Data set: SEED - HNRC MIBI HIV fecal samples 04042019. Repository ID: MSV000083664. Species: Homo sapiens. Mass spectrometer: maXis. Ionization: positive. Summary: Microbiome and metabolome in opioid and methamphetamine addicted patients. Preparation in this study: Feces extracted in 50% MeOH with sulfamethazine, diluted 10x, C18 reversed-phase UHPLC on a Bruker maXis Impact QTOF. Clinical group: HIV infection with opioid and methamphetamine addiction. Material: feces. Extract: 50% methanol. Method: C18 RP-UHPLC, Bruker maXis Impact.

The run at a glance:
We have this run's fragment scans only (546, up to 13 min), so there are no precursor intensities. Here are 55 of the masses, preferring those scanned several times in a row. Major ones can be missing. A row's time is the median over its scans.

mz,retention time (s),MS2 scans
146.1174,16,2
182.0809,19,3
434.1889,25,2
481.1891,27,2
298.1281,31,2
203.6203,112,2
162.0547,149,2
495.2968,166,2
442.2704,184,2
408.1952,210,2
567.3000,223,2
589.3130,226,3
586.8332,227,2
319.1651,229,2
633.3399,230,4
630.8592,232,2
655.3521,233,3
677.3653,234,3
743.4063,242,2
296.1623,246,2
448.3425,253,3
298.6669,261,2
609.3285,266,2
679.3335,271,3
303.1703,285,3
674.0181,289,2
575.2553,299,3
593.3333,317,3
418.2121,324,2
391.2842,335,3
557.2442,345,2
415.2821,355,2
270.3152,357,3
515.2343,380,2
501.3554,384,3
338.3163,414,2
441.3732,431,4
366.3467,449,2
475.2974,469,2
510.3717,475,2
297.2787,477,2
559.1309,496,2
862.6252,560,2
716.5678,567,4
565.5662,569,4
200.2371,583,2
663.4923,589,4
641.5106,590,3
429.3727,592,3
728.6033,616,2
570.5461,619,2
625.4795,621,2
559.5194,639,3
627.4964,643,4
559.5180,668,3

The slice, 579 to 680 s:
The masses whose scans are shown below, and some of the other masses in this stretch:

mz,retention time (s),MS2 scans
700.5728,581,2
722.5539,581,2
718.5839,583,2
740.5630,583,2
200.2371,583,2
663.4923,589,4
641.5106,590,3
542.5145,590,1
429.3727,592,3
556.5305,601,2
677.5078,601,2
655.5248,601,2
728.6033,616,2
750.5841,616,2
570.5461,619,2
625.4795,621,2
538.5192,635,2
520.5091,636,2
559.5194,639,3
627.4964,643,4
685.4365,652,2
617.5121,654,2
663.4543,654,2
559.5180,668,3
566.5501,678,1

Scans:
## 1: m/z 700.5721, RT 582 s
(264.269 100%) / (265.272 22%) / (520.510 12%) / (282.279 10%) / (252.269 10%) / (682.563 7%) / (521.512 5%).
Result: Fragments are those of a hexosylceramide. Mass fits HexCer 18:1;O2/16:0, C40H77NO8, as [M+H]+.
Peak assignments:
  682.563 C40H76NO7+ (H2O lost)
  282.279 C18H36NO+
  264.269 C18H34N+
  252.269 C17H34N+

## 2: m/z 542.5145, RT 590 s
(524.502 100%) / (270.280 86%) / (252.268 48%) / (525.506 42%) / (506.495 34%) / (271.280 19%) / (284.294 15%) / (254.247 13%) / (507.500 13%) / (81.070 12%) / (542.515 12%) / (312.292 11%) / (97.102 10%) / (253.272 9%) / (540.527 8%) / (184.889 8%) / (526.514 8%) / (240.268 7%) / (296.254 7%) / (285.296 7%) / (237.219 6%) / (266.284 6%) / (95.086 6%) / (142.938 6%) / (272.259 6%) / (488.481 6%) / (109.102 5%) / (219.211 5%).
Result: Likely formula C33H67NO4 ([M+H]+, ion C33H68NO4+). Class: Sphingolipids.
Peak assignments:
  542.515 C33H68NO4+ (precursor)
  524.502 C33H66NO3+ (H2O lost)
  488.481 C33H62NO+ (3 H2O lost)
  284.294 C18H38NO+
  270.280 C17H36NO+
  266.284 C18H36N+
  254.247 C16H32NO+
  252.268 C17H34N+
  240.268 C16H34N+
  219.211 C16H27+
  97.102 C7H13+
  95.086 C7H11+
  81.070 C6H9+

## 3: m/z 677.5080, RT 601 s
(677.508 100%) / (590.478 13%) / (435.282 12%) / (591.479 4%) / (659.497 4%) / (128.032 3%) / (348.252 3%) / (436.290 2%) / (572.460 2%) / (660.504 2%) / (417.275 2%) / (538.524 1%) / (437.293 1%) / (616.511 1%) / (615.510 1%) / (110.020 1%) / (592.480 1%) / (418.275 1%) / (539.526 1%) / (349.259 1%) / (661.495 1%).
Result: Likely formula C37H70N2O7 ([M+Na]+, ion C37H70N2NaO7+). Class: Carboxylic acids and derivatives.
Ranked candidates for C37H70N2O7 [M+Na]+:
  CC(C)CCCCCCCCCCCC(=O)OC(CCCCCCCCCCCC(C)C)CC(=O)NCC(=O)NC(CO)C(=O)O 0.48
  NAGlySer 15:0/17:0, CCCCCCCCCCCCCCC(=O)OC(CCCCCCCC)CCCCCCCC(=O)NCC(=O)NC(CO)C(=O)O 0.07
  CCCC(C)CCCCCCCCCC(CC(=O)NCC(=O)NC(CO)C(=O)O)OC(=O)CCCCCCCCCCCC(C)C 0.05
  none of these 0.40
Peak assignments:
  677.508 C37H70N2NaO7+ (precursor)
  660.504 C37H69N2NaO6+•
  659.497 C37H68N2NaO6+ (H2O lost)
  590.478 C36H64NO5+
  435.282 C22H40N2NaO5+
  349.259 C18H37O6+
  348.252 C21H34NO3+
  128.032 C3H7NNaO3+

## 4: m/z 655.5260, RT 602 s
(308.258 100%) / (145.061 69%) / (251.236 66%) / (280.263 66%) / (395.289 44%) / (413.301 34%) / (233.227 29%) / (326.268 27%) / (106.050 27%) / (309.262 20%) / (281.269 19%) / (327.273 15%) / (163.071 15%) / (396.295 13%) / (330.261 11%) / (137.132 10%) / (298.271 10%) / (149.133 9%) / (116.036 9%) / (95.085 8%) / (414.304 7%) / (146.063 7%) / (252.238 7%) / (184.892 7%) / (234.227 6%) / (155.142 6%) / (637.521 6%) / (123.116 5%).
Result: Appears at about the same time as scan 3, and the two masses fit one molecule, C37H70N2O7, as [M+Na]+ there and [M+H]+ here. The ion is then C37H71N2O7+.
Ranked candidates for C37H70N2O7 [M+H]+:
  CC(C)CCCCCCCCCCCC(=O)OC(CCCCCCCCCCCC(C)C)CC(=O)NCC(=O)NC(CO)C(=O)O 0.49
  NAGlySer 15:0/17:0, CCCCCCCCCCCCCCC(=O)OC(CCCCCCCC)CCCCCCCC(=O)NCC(=O)NC(CO)C(=O)O 0.05
  none of these 0.46
Peak assignments:
  413.301 C22H41N2O5+
  395.289 C22H39N2O4+
  326.268 C19H36NO3+
  308.258 C19H34NO2+
  280.263 C18H34NO+
  251.236 C17H31O+
  233.227 C17H29+
  163.071 C5H11N2O4+
  155.142 C10H19O+
  149.133 C11H17+
  145.061 C5H9N2O3+
  137.132 C10H17+
  123.116 C9H15+
  106.050 C3H8NO3+
  95.085 C7H11+

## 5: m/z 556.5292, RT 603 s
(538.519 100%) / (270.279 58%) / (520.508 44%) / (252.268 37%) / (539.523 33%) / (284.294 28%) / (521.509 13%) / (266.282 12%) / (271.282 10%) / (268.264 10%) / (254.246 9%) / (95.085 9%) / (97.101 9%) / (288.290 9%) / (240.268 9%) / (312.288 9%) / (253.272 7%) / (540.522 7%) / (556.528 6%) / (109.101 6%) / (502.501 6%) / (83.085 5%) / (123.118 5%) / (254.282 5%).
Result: Likely formula C34H69NO4 ([M+H]+, ion C34H70NO4+). Class: Sphingolipids.
Peak assignments:
  556.528 C34H70NO4+ (precursor)
  538.519 C34H68NO3+ (H2O lost)
  520.508 C34H66NO2+ (2 H2O lost)
  288.290 C17H38NO2+
  284.294 C18H38NO+
  270.279 C17H36NO+
  252.268 C17H34N+
  240.268 C16H34N+
  109.101 C8H13+
  97.101 C7H13+
  95.085 C7H11+
  83.085 C6H11+

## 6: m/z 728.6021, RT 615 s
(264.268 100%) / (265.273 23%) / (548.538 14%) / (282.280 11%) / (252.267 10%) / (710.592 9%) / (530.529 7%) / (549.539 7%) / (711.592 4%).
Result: Fragments are those of a hexosylceramide. Mass fits HexCer 18:1;O2/18:0, C42H81NO8, as [M+H]+.
Peak assignments:
  710.592 C42H80NO7+ (H2O lost)
  549.539 C40H69+
  548.538 C36H70NO2+
  530.529 C36H68NO+
  264.268 C18H34N+

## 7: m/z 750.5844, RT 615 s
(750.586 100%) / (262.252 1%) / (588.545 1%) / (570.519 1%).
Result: Elutes with scan 6, and together they fit one molecule, C42H81NO8, as [M+H]+ there and [M+Na]+ here. A weak lead: HexCer 36:1;O2, C42H81NO8, [M+Na]+. Another ion of the same compound would help confirm this.
Peak assignments:
  750.586 C42H81NNaO8+ (precursor)
  262.252 C18H32N+

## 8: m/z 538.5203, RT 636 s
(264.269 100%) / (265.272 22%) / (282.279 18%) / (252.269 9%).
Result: Lipid: Cer 18:1;O2/16:0 (C34H67NO3, [M+H]+). Double-bond positions are not determined.
Peak assignments:
  282.279 C18H36NO+
  264.269 C18H34N+
  252.269 C17H34N+

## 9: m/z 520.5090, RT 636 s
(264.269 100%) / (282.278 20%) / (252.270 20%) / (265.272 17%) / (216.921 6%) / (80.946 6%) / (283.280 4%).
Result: Appears at about the same time as scan 8, and the two masses fit one molecule, C34H67NO3, as [M+H]+ there and [M+H-H2O]+ here. Lipid: Cer 18:1;O2/16:0 (C34H67NO3, [M+H-H2O]+).
Peak assignments:
  282.278 C18H36NO+
  264.269 C18H34N+

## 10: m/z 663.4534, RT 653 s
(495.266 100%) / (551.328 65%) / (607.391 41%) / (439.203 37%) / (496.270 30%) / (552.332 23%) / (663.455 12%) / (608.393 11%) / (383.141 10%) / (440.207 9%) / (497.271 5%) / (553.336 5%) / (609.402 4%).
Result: [M+H]+, C42H63O4P, CC(C)(C)c1ccc(OP(=O)(Oc2ccc(C(C)(C)C)cc2C(C)(C)C)Oc2ccc(C(C)(C)C)cc2C(C)(C)C)c(C(C)(C)C)c1, Tris(2,4-di-tert-butylphenyl)phosphate [level 2]. Belongs to Organic acids and derivatives > Organic phosphoric acids and derivatives.
Peak assignments:
  663.455 C42H64O4P+ (precursor)
  607.391 C38H56O4P+ (C4H8 lost)
  551.328 C34H48O4P+
  495.266 C30H40O4P+
  439.203 C26H32O4P+
  383.141 C22H24O4P+

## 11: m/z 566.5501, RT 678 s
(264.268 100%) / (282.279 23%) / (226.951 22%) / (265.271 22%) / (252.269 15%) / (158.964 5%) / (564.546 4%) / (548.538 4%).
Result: Lipid: Cer 18:1;O2/18:0 (C36H71NO3, [M+H]+). Double-bond positions are not determined.
Peak assignments:
  548.538 C36H70NO2+ (H2O lost)
  282.279 C18H36NO+
  264.268 C18H34N+
  252.269 C17H34N+

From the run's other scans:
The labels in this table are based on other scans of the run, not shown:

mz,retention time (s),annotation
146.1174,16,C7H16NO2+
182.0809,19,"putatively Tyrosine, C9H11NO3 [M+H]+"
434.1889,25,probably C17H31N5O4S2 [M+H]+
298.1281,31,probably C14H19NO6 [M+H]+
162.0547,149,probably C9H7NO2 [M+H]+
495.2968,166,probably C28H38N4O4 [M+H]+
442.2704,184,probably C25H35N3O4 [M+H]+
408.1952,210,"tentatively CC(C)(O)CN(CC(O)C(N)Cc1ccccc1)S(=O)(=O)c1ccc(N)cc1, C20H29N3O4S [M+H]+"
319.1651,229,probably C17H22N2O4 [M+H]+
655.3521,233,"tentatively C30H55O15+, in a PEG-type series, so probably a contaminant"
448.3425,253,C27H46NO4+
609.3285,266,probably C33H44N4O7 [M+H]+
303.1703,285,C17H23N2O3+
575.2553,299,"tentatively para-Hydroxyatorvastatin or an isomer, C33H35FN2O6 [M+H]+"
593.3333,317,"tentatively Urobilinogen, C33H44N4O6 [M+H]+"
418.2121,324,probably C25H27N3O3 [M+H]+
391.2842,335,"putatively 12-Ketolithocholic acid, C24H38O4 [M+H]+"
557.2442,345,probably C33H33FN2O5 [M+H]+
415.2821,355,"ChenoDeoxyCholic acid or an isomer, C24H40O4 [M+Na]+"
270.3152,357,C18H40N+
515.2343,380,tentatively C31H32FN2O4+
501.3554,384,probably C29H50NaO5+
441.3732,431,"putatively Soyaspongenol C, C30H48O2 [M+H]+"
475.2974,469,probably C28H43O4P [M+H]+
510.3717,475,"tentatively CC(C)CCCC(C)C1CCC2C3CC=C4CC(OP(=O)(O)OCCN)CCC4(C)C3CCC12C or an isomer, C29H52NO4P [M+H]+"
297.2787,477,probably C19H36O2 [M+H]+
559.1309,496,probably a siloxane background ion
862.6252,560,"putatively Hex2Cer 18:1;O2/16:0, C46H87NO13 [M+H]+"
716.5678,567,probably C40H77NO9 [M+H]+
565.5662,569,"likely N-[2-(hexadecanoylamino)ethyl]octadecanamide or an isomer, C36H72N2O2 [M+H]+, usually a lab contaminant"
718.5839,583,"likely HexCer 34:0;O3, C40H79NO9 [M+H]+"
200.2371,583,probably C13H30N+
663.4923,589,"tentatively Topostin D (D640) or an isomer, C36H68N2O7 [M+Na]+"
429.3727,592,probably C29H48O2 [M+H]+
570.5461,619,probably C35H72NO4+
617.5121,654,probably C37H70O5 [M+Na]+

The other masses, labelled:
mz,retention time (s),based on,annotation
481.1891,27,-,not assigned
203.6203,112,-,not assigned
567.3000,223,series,"probably an ethoxylated polymer, one of a series with steps of C2H4O"
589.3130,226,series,"probably an ethoxylated polymer, one of a series with steps of C2H4O"
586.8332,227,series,"probably an ethoxylated polymer, one of a series with steps of C2H4O"
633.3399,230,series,"probably an ethoxylated polymer, one of a series with steps of C2H4O"
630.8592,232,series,"probably an ethoxylated polymer, one of a series with steps of C2H4O"
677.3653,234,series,"probably an ethoxylated polymer, one of a series with steps of C2H4O"
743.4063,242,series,"probably an ethoxylated polymer, one of a series with steps of C2H4O"
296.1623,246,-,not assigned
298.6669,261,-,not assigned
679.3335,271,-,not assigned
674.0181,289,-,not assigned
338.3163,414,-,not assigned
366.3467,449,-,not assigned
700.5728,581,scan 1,"HexCer 18:1;O2/16:0, C40H77NO8 [M+H]+"
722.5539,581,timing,probably [M+Na]+ of the molecule that gives 700.5728 (HexCer 18:1;O2/16:0)
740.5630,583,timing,probably [M+Na]+ of the molecule that gives 718.5839 (likely HexCer 34:0;O3)
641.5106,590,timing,probably [M+H]+ of the molecule that gives 663.4923 (tentatively Topostin D (D640) or an isomer)
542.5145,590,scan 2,probably C33H67NO4 [M+H]+
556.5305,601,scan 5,probably C34H69NO4 [M+H]+
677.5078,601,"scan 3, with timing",probably [M+Na]+ of the molecule that gives 655.5248 (C37H70N2O7)
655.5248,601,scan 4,probably C37H70N2O7 [M+H]+
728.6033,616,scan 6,"HexCer 18:1;O2/18:0, C42H81NO8 [M+H]+"
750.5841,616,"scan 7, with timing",probably [M+Na]+ of the molecule that gives 728.6033 (HexCer 18:1;O2/18:0)
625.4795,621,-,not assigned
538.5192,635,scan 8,"Cer 18:1;O2/16:0, C34H67NO3 [M+H]+"
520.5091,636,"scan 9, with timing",probably [M+H-H2O]+ of the molecule that gives 538.5192 (Cer 18:1;O2/16:0)
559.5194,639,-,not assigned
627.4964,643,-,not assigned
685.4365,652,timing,"probably [M+Na]+ of the molecule that gives 663.4543 (putatively Tris(2,4-di-tert-butylphenyl)phosphate), usually a lab contaminant"
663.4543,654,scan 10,"putatively Tris(2,4-di-tert-butylphenyl)phosphate, C42H63O4P [M+H]+, usually a lab contaminant"
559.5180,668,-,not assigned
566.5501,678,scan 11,"Cer 18:1;O2/18:0, C36H71NO3 [M+H]+"

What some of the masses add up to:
- At 581 s, 2 masses probably come from one molecule, HexCer 18:1;O2/16:0 (C40H77NO8): 700.5728 [M+H]+ and 722.5539 [M+Na]+.
- At 583 s, 2 masses probably come from one molecule, likely HexCer 34:0;O3 (C40H79NO9): 718.5839 [M+H]+ and 740.5630 [M+Na]+.
- At 589 s, 2 masses probably come from one molecule, tentatively Topostin D (D640) or an isomer (C36H68N2O7): 663.4923 [M+Na]+ and 641.5106 [M+H]+.
- At 601 s, 2 masses probably come from one molecule, C37H70N2O7: 655.5248 [M+H]+ and 677.5078 [M+Na]+.
- At 616 s, 2 masses probably come from one molecule, HexCer 18:1;O2/18:0 (C42H81NO8): 728.6033 [M+H]+ and 750.5841 [M+Na]+.
- At 635 s, 2 masses probably come from one molecule, Cer 18:1;O2/16:0 (C34H67NO3): 538.5192 [M+H]+ and 520.5091 [M+H-H2O]+.
- At 654 s, 2 masses probably come from one molecule, putatively Tris(2,4-di-tert-butylphenyl)phosphate (C42H63O4P), usually a lab contaminant: 663.4543 [M+H]+ and 685.4365 [M+Na]+.